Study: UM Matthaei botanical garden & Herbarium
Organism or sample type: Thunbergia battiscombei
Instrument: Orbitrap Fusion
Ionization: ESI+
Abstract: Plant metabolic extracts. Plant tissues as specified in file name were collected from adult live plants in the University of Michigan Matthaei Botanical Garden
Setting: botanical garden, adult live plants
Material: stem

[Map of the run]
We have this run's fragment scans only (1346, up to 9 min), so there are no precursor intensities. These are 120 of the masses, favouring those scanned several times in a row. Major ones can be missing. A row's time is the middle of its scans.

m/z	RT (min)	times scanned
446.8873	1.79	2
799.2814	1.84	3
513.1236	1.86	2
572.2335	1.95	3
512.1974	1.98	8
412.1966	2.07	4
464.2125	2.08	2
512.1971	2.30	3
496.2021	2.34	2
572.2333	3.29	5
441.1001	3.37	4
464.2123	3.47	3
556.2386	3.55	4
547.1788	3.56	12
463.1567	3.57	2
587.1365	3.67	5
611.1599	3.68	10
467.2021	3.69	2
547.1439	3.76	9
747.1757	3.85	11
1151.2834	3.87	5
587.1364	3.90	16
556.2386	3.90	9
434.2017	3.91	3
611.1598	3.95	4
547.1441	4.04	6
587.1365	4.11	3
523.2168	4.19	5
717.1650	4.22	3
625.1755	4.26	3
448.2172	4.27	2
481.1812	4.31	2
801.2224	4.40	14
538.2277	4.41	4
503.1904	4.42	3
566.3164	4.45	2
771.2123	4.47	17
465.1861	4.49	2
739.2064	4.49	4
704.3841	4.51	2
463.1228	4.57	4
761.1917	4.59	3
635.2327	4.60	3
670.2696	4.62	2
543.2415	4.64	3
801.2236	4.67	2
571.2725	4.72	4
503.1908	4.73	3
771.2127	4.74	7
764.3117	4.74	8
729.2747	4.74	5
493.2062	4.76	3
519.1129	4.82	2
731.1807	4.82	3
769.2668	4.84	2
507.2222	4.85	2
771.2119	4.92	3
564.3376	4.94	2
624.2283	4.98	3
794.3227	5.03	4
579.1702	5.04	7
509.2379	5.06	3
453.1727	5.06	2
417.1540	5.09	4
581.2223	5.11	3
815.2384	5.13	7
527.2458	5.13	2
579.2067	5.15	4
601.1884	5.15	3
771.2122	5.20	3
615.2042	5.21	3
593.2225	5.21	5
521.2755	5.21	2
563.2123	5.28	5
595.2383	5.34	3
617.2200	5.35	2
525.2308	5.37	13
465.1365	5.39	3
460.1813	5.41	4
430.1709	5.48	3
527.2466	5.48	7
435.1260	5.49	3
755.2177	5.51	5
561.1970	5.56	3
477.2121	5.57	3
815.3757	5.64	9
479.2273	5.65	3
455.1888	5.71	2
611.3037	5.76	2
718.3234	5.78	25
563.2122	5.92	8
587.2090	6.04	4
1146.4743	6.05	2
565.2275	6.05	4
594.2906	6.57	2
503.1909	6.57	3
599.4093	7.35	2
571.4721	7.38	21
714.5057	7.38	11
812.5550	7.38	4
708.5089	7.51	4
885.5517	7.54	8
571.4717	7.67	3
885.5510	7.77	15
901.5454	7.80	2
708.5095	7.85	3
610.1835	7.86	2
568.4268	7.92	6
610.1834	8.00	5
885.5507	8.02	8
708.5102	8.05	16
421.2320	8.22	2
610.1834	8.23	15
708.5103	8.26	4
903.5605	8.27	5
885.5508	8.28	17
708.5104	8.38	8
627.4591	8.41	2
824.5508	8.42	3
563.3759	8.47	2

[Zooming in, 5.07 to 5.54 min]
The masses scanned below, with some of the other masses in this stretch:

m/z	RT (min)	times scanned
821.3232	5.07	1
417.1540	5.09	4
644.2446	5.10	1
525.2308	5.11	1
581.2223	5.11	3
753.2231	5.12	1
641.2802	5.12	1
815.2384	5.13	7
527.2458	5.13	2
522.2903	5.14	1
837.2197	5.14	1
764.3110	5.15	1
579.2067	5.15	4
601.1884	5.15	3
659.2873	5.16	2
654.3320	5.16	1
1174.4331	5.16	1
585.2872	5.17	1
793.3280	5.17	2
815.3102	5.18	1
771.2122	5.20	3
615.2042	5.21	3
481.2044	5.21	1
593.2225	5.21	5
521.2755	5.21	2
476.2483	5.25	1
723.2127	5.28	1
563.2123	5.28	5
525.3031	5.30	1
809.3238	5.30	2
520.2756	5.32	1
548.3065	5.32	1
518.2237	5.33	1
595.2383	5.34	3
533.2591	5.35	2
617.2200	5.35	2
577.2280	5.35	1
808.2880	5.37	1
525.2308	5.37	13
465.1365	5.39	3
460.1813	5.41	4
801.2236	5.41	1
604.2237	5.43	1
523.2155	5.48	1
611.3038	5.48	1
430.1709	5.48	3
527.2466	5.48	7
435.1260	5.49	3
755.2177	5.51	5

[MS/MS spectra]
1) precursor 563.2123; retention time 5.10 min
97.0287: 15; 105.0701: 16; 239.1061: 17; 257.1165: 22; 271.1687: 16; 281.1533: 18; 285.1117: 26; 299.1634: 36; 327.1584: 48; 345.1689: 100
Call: Likely formula C28H34O12 ([M+H]+, ion C28H35O12+).
Peak formulas, by exact mass:
- 327.1584 C20H23O4+
- 285.1117 C17H17O4+
- 281.1533 C19H21O2+
- 271.1687 C18H23O2+
- 257.1165 C16H17O3+
- 239.1061 C16H15O2+
- 105.0701 C8H9+
- 97.0287 C5H5O2+

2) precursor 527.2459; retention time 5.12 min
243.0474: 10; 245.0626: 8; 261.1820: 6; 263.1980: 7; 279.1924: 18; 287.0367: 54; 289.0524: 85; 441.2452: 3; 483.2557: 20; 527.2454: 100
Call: Likely formula C24H40O11 ([M+Na]+, ion C24H40NaO11+).
Peak formulas, by exact mass:
- 527.2454 precursor
- 483.2557 C23H40NaO9+ loss of CO2
- 441.2452 C21H38NaO8+ loss of C3H2O3
- 289.0524 C9H14NaO9+
- 287.0367 C9H12NaO9+
- 279.1924 C15H28NaO3+
- 263.1980 C15H28NaO2+
- 261.1820 C15H26NaO2+
- 245.0626 C8H14NaO7+
- 243.0474 C8H12NaO7+

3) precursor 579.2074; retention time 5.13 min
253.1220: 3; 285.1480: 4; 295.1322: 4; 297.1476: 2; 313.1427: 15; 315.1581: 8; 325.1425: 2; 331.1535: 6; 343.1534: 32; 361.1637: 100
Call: Likely formula C28H34O13 ([M+H]+, ion C28H35O13+).

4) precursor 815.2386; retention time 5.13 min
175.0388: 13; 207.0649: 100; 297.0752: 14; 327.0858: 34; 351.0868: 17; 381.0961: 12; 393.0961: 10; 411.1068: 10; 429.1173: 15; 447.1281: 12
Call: Likely formula C39H42O19 ([M+H]+, ion C39H43O19+). Class: Flavonoids.
Peak formulas, by exact mass:
- 447.1281 C22H23O10+
- 429.1173 C22H21O9+
- 411.1068 C22H19O8+
- 393.0961 C22H17O7+
- 351.0868 C20H15O6+
- 327.0858 C18H15O6+
- 297.0752 C17H13O5+
- 207.0649 C11H11O4+
- 175.0388 C10H7O3+
Structure candidates for C39H42O19 [M+H]+, most likely first:
- Spinosin 6'''-(E)-sinapoyl ester, COc1cc(C=CC(=O)OCC2OC(OC3C(c4c(OC)cc5oc(-c6ccc(O)cc6)cc(=O)c5c4O)OC(CO)C(O)C3O)C(O)C(O)C2O)cc(OC)c1O 0.24
- not listed 0.76

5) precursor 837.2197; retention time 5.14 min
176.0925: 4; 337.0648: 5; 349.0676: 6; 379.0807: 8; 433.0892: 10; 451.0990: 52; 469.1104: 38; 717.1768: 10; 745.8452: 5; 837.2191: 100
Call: Elutes with scan 4, and the two masses fit one molecule, C39H42O19, as [M+H]+ there and [M+Na]+ here. So this ion is probably C39H42NaO19+.
Peak formulas, by exact mass:
- 837.2191 precursor
- 469.1104 C22H22NaO10+
- 433.0892 C22H18NaO8+
- 379.0807 C21H15O7+
- 349.0676 C18H14NaO6+
Structure candidates for C39H42O19 [M+Na]+, most likely first:
- Spinosin 6'''-(E)-sinapoyl ester, COc1cc(C=CC(=O)OCC2OC(OC3C(c4c(OC)cc5oc(-c6ccc(O)cc6)cc(=O)c5c4O)OC(CO)C(O)C3O)C(O)C(O)C2O)cc(OC)c1O 0.13
- not listed 0.87

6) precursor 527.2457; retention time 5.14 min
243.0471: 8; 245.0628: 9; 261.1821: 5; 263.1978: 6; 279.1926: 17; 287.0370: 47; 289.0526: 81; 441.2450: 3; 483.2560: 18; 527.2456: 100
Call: Likely formula C24H40O11 ([M+Na]+, ion C24H40NaO11+).
Peak formulas, by exact mass:
- 527.2456 precursor
- 483.2560 C23H40NaO9+ loss of CO2
- 289.0526 C9H14NaO9+
- 287.0370 C9H12NaO9+
- 279.1926 C15H28NaO3+
- 263.1978 C15H28NaO2+
- 261.1821 C15H26NaO2+
- 245.0628 C8H14NaO7+
- 243.0471 C8H12NaO7+

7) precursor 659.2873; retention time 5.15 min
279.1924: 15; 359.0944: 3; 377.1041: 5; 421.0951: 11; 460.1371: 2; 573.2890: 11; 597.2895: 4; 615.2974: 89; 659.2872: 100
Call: Neutral losses: CO2 to 615.2974, C3H2O3 to 573.2890.

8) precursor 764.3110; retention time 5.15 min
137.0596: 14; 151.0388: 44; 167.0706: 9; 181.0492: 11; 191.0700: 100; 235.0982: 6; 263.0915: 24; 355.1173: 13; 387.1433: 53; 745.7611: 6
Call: [M+NH4]+ of C37H46O16; a weak lead is COc1cc(C2OC(c3cc(OC)c(OC(CO)C(O)c4ccc(OC5OC(CO)C(O)C(O)C5O)c(OC)c4)c(OC)c3)C3COCC23)ccc1O or something close to it. Class: Lignan glycosides.
Peak formulas, by exact mass:
- 387.1433 C21H23O7+
- 355.1173 C20H19O6+
- 263.0915 C14H15O5+
- 191.0700 C11H11O3+
- 181.0492 C9H9O4+
- 167.0706 C9H11O3+
- 151.0388 C8H7O3+
- 137.0596 C8H9O2+

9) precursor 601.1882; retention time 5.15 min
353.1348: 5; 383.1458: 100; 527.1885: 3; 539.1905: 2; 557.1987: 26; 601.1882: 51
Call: Comes out with scan 3, and together they fit one molecule, C28H34O13, as [M+H]+ there and [M+Na]+ here. So this ion is probably C28H34NaO13+.
Peak formulas, by exact mass:
- 601.1882 precursor
- 557.1987 C27H34NaO11+ loss of CO2
- 383.1458 C20H24NaO6+

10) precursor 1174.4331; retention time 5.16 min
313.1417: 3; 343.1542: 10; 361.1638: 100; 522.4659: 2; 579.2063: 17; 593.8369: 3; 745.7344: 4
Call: Comes out with scan 3, and the two masses fit one molecule, C28H34O13, as [M+H]+ there and [2M+NH4]+ here. That would make the ion C56H72NO26+.

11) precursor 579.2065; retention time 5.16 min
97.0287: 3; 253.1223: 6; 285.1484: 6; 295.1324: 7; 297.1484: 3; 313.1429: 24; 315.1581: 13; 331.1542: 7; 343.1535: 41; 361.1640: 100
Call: Likely formula C28H34O13 ([M+H]+, ion C28H35O13+).
Peak formulas, by exact mass:
- 361.1640 C20H25O6+
- 343.1535 C20H23O5+
- 331.1542 C19H23O5+
- 313.1429 C19H21O4+
- 295.1324 C19H19O3+
- 285.1484 C18H21O3+
- 253.1223 C17H17O2+

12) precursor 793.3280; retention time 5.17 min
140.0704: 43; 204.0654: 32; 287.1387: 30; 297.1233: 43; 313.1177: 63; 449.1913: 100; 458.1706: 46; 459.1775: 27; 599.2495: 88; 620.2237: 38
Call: Fragments with one fitting formula: 140.0704 C7H10NO2+.

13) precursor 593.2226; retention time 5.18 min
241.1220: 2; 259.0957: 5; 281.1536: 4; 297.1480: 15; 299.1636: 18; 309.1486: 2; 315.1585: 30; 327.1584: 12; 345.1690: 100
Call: Ion formula C29H37O13+; adduct and structure open.
Peak formulas, by exact mass:
- 345.1690 C20H25O5+
- 327.1584 C20H23O4+
- 315.1585 C19H23O4+
- 299.1636 C19H23O3+
- 297.1480 C19H21O3+
- 281.1536 C19H21O2+

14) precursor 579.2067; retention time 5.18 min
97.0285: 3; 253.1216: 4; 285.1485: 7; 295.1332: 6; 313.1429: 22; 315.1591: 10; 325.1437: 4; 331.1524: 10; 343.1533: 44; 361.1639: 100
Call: Likely formula C28H34O13 ([M+H]+, ion C28H35O13+).
Peak formulas, by exact mass:
- 361.1639 C20H25O6+
- 343.1533 C20H23O5+
- 315.1591 C19H23O4+
- 313.1429 C19H21O4+
- 295.1332 C19H19O3+
- 285.1485 C18H21O3+
- 253.1216 C17H17O2+

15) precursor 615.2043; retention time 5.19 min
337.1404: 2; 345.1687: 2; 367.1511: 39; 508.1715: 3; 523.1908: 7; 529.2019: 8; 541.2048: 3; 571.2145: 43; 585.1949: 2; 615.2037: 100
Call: Likely formula C29H36O13 ([M+Na]+, ion C29H36NaO13+).
Peak formulas, by exact mass:
- 615.2037 precursor
- 585.1949 C28H34NaO12+ loss of CH2O
- 571.2145 C28H36NaO11+ loss of CO2
- 541.2048 C27H34NaO10+ loss of C2H2O3
- 367.1511 C20H24NaO5+
- 337.1404 C19H22NaO4+

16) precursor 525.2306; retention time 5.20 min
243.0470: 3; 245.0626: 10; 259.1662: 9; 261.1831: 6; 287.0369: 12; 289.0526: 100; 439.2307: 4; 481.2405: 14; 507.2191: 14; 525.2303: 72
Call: Likely formula C24H38O11 ([M+Na]+, ion C24H38NaO11+).
Peak formulas, by exact mass:
- 525.2303 precursor
- 507.2191 C24H36NaO10+ loss of H2O
- 481.2405 C23H38NaO9+ loss of CO2
- 439.2307 C21H36NaO8+ loss of C3H2O3
- 289.0526 C9H14NaO9+
- 287.0369 C9H12NaO9+
- 261.1831 C15H26NaO2+
- 259.1662 C15H24NaO2+
- 245.0626 C8H14NaO7+

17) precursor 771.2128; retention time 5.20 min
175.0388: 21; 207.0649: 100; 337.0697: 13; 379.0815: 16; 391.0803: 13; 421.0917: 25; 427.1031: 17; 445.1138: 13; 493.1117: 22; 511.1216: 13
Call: Ion formula C37H39O18+; adduct and structure open. Class: Flavonoids.
Peak formulas, by exact mass:
- 445.1138 C22H21O10+
- 427.1031 C22H19O9+
- 421.0917 C23H17O8+
- 379.0815 C21H15O7+
- 207.0649 C11H11O4+
- 175.0388 C10H7O3+

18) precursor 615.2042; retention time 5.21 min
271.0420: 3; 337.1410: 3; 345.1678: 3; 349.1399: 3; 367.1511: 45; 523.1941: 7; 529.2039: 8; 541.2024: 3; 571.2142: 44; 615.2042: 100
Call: Likely formula C29H36O13 ([M+Na]+, ion C29H36NaO13+).
Peak formulas, by exact mass:
- 615.2042 precursor
- 571.2142 C28H36NaO11+ loss of CO2
- 529.2039 C26H34NaO10+ loss of C3H2O3
- 523.1941 C27H32NaO9+ loss of C2H4O4
- 367.1511 C20H24NaO5+
- 345.1678 C18H26NaO5+
- 337.1410 C19H22NaO4+
- 271.0420 C9H12NaO8+

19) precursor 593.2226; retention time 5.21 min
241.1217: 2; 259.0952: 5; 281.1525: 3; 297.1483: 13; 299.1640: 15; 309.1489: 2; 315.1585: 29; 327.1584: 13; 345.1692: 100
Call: Elutes with scan 15, and together they fit one molecule, C29H36O13, as [M+Na]+ there and [M+H]+ here. The ion is then C29H37O13+.
Peak formulas, by exact mass:
- 345.1692 C20H25O5+
- 327.1584 C20H23O4+
- 315.1585 C19H23O4+
- 299.1640 C19H23O3+
- 297.1483 C19H21O3+

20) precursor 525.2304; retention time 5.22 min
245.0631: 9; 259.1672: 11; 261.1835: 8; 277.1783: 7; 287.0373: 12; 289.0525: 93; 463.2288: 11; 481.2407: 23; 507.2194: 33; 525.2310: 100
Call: Likely formula C24H38O11 ([M+Na]+, ion C24H38NaO11+).
Peak formulas, by exact mass:
- 525.2310 precursor
- 507.2194 C24H36NaO10+ loss of H2O
- 481.2407 C23H38NaO9+ loss of CO2
- 289.0525 C9H14NaO9+
- 287.0373 C9H12NaO9+
- 277.1783 C15H26NaO3+
- 261.1835 C15H26NaO2+
- 259.1672 C15H24NaO2+
- 245.0631 C8H14NaO7+

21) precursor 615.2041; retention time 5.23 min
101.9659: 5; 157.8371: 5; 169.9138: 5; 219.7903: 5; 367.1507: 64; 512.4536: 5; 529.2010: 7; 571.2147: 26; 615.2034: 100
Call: Tentative composition C29H36NaO13+.

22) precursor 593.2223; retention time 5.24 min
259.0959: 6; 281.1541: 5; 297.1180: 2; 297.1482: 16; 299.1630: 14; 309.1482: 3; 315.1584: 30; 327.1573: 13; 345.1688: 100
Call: Elutes with scan 15, and together they fit one molecule, C29H36O13, as [M+Na]+ there and [M+H]+ here. That would make the ion C29H37O13+.

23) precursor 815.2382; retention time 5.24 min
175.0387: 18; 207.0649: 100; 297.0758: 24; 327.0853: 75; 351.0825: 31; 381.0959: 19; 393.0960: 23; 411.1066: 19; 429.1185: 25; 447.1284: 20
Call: Likely formula C39H42O19 ([M+H]+, ion C39H43O19+). Class: Flavonoids.
Peak formulas, by exact mass:
- 447.1284 C22H23O10+
- 429.1185 C22H21O9+
- 411.1066 C22H19O8+
- 297.0758 C17H13O5+
- 207.0649 C11H11O4+
- 175.0387 C10H7O3+
Structure candidates for C39H42O19 [M+H]+, most likely first:
- Spinosin 6'''-(E)-sinapoyl ester, COc1cc(C=CC(=O)OCC2OC(OC3C(c4c(OC)cc5oc(-c6ccc(O)cc6)cc(=O)c5c4O)OC(CO)C(O)C3O)C(O)C(O)C2O)cc(OC)c1O 0.24
- not listed 0.76

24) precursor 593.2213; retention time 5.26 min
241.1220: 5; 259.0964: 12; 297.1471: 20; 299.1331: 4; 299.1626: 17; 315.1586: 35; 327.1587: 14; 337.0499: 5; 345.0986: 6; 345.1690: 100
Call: Elutes with scan 15, and the two masses fit one molecule, C29H36O13, as [M+Na]+ there and [M+H]+ here. The ion is then C29H37O13+.
Peak formulas, by exact mass:
- 345.1690 C20H25O5+
- 327.1587 C20H23O4+
- 315.1586 C19H23O4+
- 299.1331 C11H23O9+
- 259.0964 C15H15O4+
- 241.1220 C16H17O2+

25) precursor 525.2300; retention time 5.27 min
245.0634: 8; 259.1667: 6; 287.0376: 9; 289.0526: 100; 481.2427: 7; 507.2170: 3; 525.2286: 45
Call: Likely formula C24H38O11 ([M+Na]+, ion C24H38NaO11+).
Peak formulas, by exact mass:
- 525.2286 precursor
- 481.2427 C23H38NaO9+ loss of CO2
- 289.0526 C9H14NaO9+
- 287.0376 C9H12NaO9+
- 259.1667 C15H24NaO2+
- 245.0634 C8H14NaO7+

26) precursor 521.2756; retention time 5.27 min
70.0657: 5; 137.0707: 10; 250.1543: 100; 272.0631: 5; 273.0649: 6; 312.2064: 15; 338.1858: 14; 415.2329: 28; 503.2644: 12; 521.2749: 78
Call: Tentative composition C29H37N4O5+. This scan alone may not settle the call.
Peak formulas, by exact mass:
- 521.2749 precursor
- 503.2644 C29H35N4O4+ loss of H2O
- 338.1858 C20H24N3O2+ loss of C9H13NO3
- 312.2064 C19H26N3O+
- 250.1543 C13H20N3O2+
- 137.0707 C7H9N2O+
- 70.0657 C4H8N+

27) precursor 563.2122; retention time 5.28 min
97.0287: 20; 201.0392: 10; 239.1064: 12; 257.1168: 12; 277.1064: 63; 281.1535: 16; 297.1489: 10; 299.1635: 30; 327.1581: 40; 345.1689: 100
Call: Likely formula C28H34O12 ([M+H]+, ion C28H35O12+).
Peak formulas, by exact mass:
- 299.1635 C19H23O3+
- 297.1489 C19H21O3+
- 281.1535 C19H21O2+
- 277.1064 C15H17O5+
- 257.1168 C16H17O3+
- 239.1064 C16H15O2+
- 201.0392 C8H9O6+
- 97.0287 C5H5O2+

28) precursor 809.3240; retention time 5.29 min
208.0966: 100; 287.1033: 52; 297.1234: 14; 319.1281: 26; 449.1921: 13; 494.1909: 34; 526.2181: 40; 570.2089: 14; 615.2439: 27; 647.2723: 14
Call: Neutral losses: C6H10O5 to 647.2723.

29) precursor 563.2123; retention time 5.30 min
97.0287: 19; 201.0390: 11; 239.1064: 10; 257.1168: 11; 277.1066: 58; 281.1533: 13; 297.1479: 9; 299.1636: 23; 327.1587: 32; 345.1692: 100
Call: Likely formula C28H34O12 ([M+H]+, ion C28H35O12+).
Peak formulas, by exact mass:
- 345.1692 C20H25O5+
- 327.1587 C20H23O4+
- 299.1636 C19H23O3+
- 297.1479 C19H21O3+
- 281.1533 C19H21O2+
- 277.1066 C15H17O5+
- 257.1168 C16H17O3+
- 239.1064 C16H15O2+
- 201.0390 C8H9O6+
- 97.0287 C5H5O2+

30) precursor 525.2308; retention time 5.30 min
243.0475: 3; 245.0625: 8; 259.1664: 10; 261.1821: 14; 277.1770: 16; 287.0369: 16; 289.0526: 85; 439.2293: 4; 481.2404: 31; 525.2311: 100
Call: Likely formula C24H38O11 ([M+Na]+, ion C24H38NaO11+).
Peak formulas, by exact mass:
- 525.2311 precursor
- 481.2404 C23H38NaO9+ loss of CO2
- 289.0526 C9H14NaO9+
- 287.0369 C9H12NaO9+
- 277.1770 C15H26NaO3+
- 261.1821 C15H26NaO2+
- 259.1664 C15H24NaO2+
- 245.0625 C8H14NaO7+

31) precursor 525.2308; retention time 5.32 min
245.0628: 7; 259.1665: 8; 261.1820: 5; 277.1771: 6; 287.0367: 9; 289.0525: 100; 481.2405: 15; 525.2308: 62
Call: Likely formula C24H38O11 ([M+Na]+, ion C24H38NaO11+).
Peak formulas, by exact mass:
- 525.2308 precursor
- 481.2405 C23H38NaO9+ loss of CO2
- 289.0525 C9H14NaO9+
- 287.0367 C9H12NaO9+
- 277.1771 C15H26NaO3+
- 261.1820 C15H26NaO2+
- 259.1665 C15H24NaO2+
- 245.0628 C8H14NaO7+

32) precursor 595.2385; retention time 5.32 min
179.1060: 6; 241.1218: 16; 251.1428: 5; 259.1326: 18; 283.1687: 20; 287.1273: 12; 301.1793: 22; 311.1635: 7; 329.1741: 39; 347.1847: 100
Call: Likely formula C29H38O13 ([M+H]+, ion C29H39O13+).
Peak formulas, by exact mass:
- 347.1847 C20H27O5+
- 329.1741 C20H25O4+
- 311.1635 C20H23O3+
- 301.1793 C19H25O3+
- 287.1273 C17H19O4+
- 283.1687 C19H23O2+
- 259.1326 C16H19O3+
- 251.1428 C18H19O+
- 241.1218 C16H17O2+
- 179.1060 C11H15O2+

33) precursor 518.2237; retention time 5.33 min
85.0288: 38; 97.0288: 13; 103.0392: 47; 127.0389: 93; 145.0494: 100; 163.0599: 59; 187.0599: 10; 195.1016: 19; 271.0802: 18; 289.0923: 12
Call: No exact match. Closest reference: 2-(hydroxymethyl)-6-[[3,4,5-trihydroxy-6-(4-prop-2-enylphenoxy)oxan-2-yl]methoxy]oxane-3,4,5-triol, C=CCc1ccc(OC2OC(COC3OC(CO)C(O)C(O)C3O)C(O)C(O)C2O)cc1 ([M+NH4]+ 476.2126), shifted by +42.0106 (+C2H2O). That gives C23H32O12 ([M+NH4]+). Treat the relationship as a lead only.
Peak formulas, by exact mass:
- 289.0923 C12H17O8+
- 187.0599 C8H11O5+
- 163.0599 C6H11O5+
- 145.0494 C6H9O4+
- 127.0389 C6H7O3+
- 103.0392 C4H7O3+
- 97.0288 C5H5O2+
- 85.0288 C4H5O2+

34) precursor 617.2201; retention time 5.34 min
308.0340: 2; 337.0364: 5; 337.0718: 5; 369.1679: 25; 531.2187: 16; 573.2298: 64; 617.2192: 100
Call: Elutes with scan 32, and together they fit one molecule, C29H38O13, as [M+H]+ there and [M+Na]+ here. So this ion is probably C29H38NaO13+.
Peak formulas, by exact mass:
- 617.2192 precursor
- 573.2298 C28H38NaO11+ loss of CO2
- 369.1679 C20H26NaO5+
- 337.0718 C19H13O6+

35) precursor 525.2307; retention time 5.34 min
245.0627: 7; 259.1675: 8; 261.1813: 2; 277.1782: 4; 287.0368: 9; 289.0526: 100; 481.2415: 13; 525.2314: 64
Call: Likely formula C24H38O11 ([M+Na]+, ion C24H38NaO11+).
Peak formulas, by exact mass:
- 525.2314 precursor
- 481.2415 C23H38NaO9+ loss of CO2
- 289.0526 C9H14NaO9+
- 287.0368 C9H12NaO9+
- 277.1782 C15H26NaO3+
- 259.1675 C15H24NaO2+
- 245.0627 C8H14NaO7+

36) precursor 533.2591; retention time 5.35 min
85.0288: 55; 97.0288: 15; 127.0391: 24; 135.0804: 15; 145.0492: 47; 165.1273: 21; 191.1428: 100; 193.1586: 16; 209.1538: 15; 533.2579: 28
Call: Ion formula C25H41O12+; adduct and structure open.
Peak formulas, by exact mass:
- 533.2579 precursor
- 209.1538 C13H21O2+
- 193.1586 C13H21O+
- 191.1428 C13H19O+
- 165.1273 C11H17O+
- 145.0492 C6H9O4+
- 135.0804 C9H11O+
- 127.0391 C6H7O3+
- 97.0288 C5H5O2+
- 85.0288 C4H5O2+

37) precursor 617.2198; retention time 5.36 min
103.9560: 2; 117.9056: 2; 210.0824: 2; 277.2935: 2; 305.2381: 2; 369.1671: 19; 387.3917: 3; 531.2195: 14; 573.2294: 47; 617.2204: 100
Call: Comes out with scan 32, and the two masses fit one molecule, C29H38O13, as [M+H]+ there and [M+Na]+ here. The ion is then C29H38NaO13+.

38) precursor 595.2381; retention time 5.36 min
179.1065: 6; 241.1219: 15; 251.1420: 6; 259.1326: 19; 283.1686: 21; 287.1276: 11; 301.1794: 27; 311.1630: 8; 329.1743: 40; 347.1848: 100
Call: Likely formula C29H38O13 ([M+H]+, ion C29H39O13+). Class: Prenol lipids.
Peak formulas, by exact mass:
- 347.1848 C20H27O5+
- 329.1743 C20H25O4+
- 301.1794 C19H25O3+
- 287.1276 C17H19O4+
- 283.1686 C19H23O2+
- 259.1326 C16H19O3+
- 241.1219 C16H17O2+
- 179.1065 C11H15O2+

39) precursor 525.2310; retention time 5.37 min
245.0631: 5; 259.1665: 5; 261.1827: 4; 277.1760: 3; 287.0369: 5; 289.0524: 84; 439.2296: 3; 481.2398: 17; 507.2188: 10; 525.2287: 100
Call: Likely formula C24H38O11 ([M+Na]+, ion C24H38NaO11+).
Peak formulas, by exact mass:
- 525.2287 precursor
- 289.0524 C9H14NaO9+
- 287.0369 C9H12NaO9+
- 261.1827 C15H26NaO2+
- 259.1665 C15H24NaO2+
- 245.0631 C8H14NaO7+

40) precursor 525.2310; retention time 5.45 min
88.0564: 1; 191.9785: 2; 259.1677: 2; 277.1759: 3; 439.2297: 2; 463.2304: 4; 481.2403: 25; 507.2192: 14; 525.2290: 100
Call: Likely formula C24H38O11 ([M+Na]+, ion C24H38NaO11+).
Peak formulas, by exact mass:
- 525.2290 precursor
- 507.2192 C24H36NaO10+ loss of H2O
- 481.2403 C23H38NaO9+ loss of CO2
- 463.2304 C23H36NaO8+ loss of CH2O3
- 439.2297 C21H36NaO8+ loss of C3H2O3
- 259.1677 C15H24NaO2+

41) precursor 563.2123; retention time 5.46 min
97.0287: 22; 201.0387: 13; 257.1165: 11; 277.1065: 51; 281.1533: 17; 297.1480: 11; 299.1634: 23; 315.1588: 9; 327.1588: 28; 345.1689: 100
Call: Likely formula C28H34O12 ([M+H]+, ion C28H35O12+).
Peak formulas, by exact mass:
- 327.1588 C20H23O4+
- 315.1588 C19H23O4+
- 297.1480 C19H21O3+
- 281.1533 C19H21O2+
- 277.1065 C15H17O5+
- 201.0387 C8H9O6+
- 97.0287 C5H5O2+

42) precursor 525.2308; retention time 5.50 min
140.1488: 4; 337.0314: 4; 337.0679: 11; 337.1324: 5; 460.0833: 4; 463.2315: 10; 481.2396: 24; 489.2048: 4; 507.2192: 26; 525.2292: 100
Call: Ion formula C24H38NaO11+; adduct and structure open. This scan alone may not settle the call.

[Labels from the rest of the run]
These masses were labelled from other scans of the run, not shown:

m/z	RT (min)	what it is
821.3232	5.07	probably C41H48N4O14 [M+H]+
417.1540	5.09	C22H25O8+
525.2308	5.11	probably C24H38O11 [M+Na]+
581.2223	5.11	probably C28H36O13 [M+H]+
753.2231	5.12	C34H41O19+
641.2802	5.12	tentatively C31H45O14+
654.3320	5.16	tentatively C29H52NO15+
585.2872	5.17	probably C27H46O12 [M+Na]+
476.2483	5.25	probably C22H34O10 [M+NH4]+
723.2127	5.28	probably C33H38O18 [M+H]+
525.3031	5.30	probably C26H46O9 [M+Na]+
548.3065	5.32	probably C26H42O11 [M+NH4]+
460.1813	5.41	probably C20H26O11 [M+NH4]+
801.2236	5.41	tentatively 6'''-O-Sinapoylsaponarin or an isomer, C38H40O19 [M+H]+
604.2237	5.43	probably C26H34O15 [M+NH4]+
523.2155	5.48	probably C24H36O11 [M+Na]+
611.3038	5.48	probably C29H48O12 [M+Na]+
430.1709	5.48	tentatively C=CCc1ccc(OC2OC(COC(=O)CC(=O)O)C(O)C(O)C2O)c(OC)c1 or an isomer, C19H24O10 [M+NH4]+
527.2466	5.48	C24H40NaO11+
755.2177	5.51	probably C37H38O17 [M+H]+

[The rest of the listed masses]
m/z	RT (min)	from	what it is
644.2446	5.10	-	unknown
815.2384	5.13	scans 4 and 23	probably C39H42O19 [M+H]+
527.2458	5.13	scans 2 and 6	probably C24H40O11 [M+Na]+
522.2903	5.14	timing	probably [M+NH4]+ of the molecule that gives 527.2458 (C24H40O11)
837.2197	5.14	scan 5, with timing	probably [M+Na]+ of the molecule that gives 815.2384 (C39H42O19)
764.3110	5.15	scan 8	tentatively COc1cc(C2OC(c3cc(OC)c(OC(CO)C(O)c4ccc(OC5OC(CO)C(O)C(O)C5O)c(OC)c4)c(OC)c3)C3COCC23)ccc1O or an isomer, C37H46O16 [M+NH4]+
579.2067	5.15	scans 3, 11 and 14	probably C28H34O13 [M+H]+
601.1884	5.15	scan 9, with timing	probably [M+Na]+ of the molecule that gives 579.2067 (C28H34O13)
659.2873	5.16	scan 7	unknown
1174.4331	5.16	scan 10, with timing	probably [2M+NH4]+ of the molecule that gives 579.2067 (C28H34O13)
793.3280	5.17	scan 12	unknown
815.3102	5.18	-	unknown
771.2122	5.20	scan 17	C37H39O18+
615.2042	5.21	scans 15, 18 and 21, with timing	probably [M+Na]+ of the molecule that gives 593.2225 (C29H36O13)
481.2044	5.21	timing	probably [M+Na]+ of the molecule that gives 476.2483 (C22H34O10)
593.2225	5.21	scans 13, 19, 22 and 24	probably C29H36O13 [M+H]+
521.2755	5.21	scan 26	tentatively C29H37N4O5+
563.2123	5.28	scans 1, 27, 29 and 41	probably C28H34O12 [M+H]+
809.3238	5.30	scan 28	unknown
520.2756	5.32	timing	probably [M+NH4]+ of the molecule that gives 525.2308 (C24H38O11)
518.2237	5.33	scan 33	probably C23H32O12 [M+NH4]+
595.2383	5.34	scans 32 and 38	probably C29H38O13 [M+H]+
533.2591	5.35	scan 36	C25H41O12+
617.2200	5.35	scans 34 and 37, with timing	probably [M+Na]+ of the molecule that gives 595.2383 (C29H38O13)
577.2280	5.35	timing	probably [M+H-H2O]+ of the molecule that gives 595.2383 (C29H38O13)
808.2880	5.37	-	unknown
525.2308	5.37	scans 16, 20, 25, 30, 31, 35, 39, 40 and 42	probably C24H38O11 [M+Na]+
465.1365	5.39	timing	probably [M+Na]+ of the molecule that gives 460.1813 (C20H26O11)
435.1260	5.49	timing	probably [M+Na]+ of the molecule that gives 430.1709 (C19H24O10)

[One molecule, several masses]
- At 5.13 min, 2 masses probably come from one molecule, C39H42O19: 815.2384 [M+H]+ and 837.2197 [M+Na]+.
- At 5.13 min, 2 masses probably come from one molecule, C24H40O11: 527.2458 [M+Na]+ and 522.2903 [M+NH4]+.
- At 5.15 min, 3 masses probably come from one molecule, C28H34O13: 579.2067 [M+H]+, 601.1884 [M+Na]+ and 1174.4331 [2M+NH4]+.
- At 5.21 min, 2 masses probably come from one molecule, C29H36O13: 593.2225 [M+H]+ and 615.2042 [M+Na]+.
- At 5.25 min, 2 masses probably come from one molecule, C22H34O10: 476.2483 [M+NH4]+ and 481.2044 [M+Na]+.
- At 5.34 min, 3 masses probably come from one molecule, C29H38O13: 595.2383 [M+H]+, 617.2200 [M+Na]+ and 577.2280 [M+H-H2O]+.
- At 5.37 min, 2 masses probably come from one molecule, C24H38O11: 525.2308 [M+Na]+ and 520.2756 [M+NH4]+.
- At 5.41 min, 2 masses probably come from one molecule, C20H26O11: 460.1813 [M+NH4]+ and 465.1365 [M+Na]+.
- At 5.48 min, 2 masses probably come from one molecule, tentatively C=CCc1ccc(OC2OC(COC(=O)CC(=O)O)C(O)C(O)C2O)c(OC)c1 or an isomer (C19H24O10): 430.1709 [M+NH4]+ and 435.1260 [M+Na]+.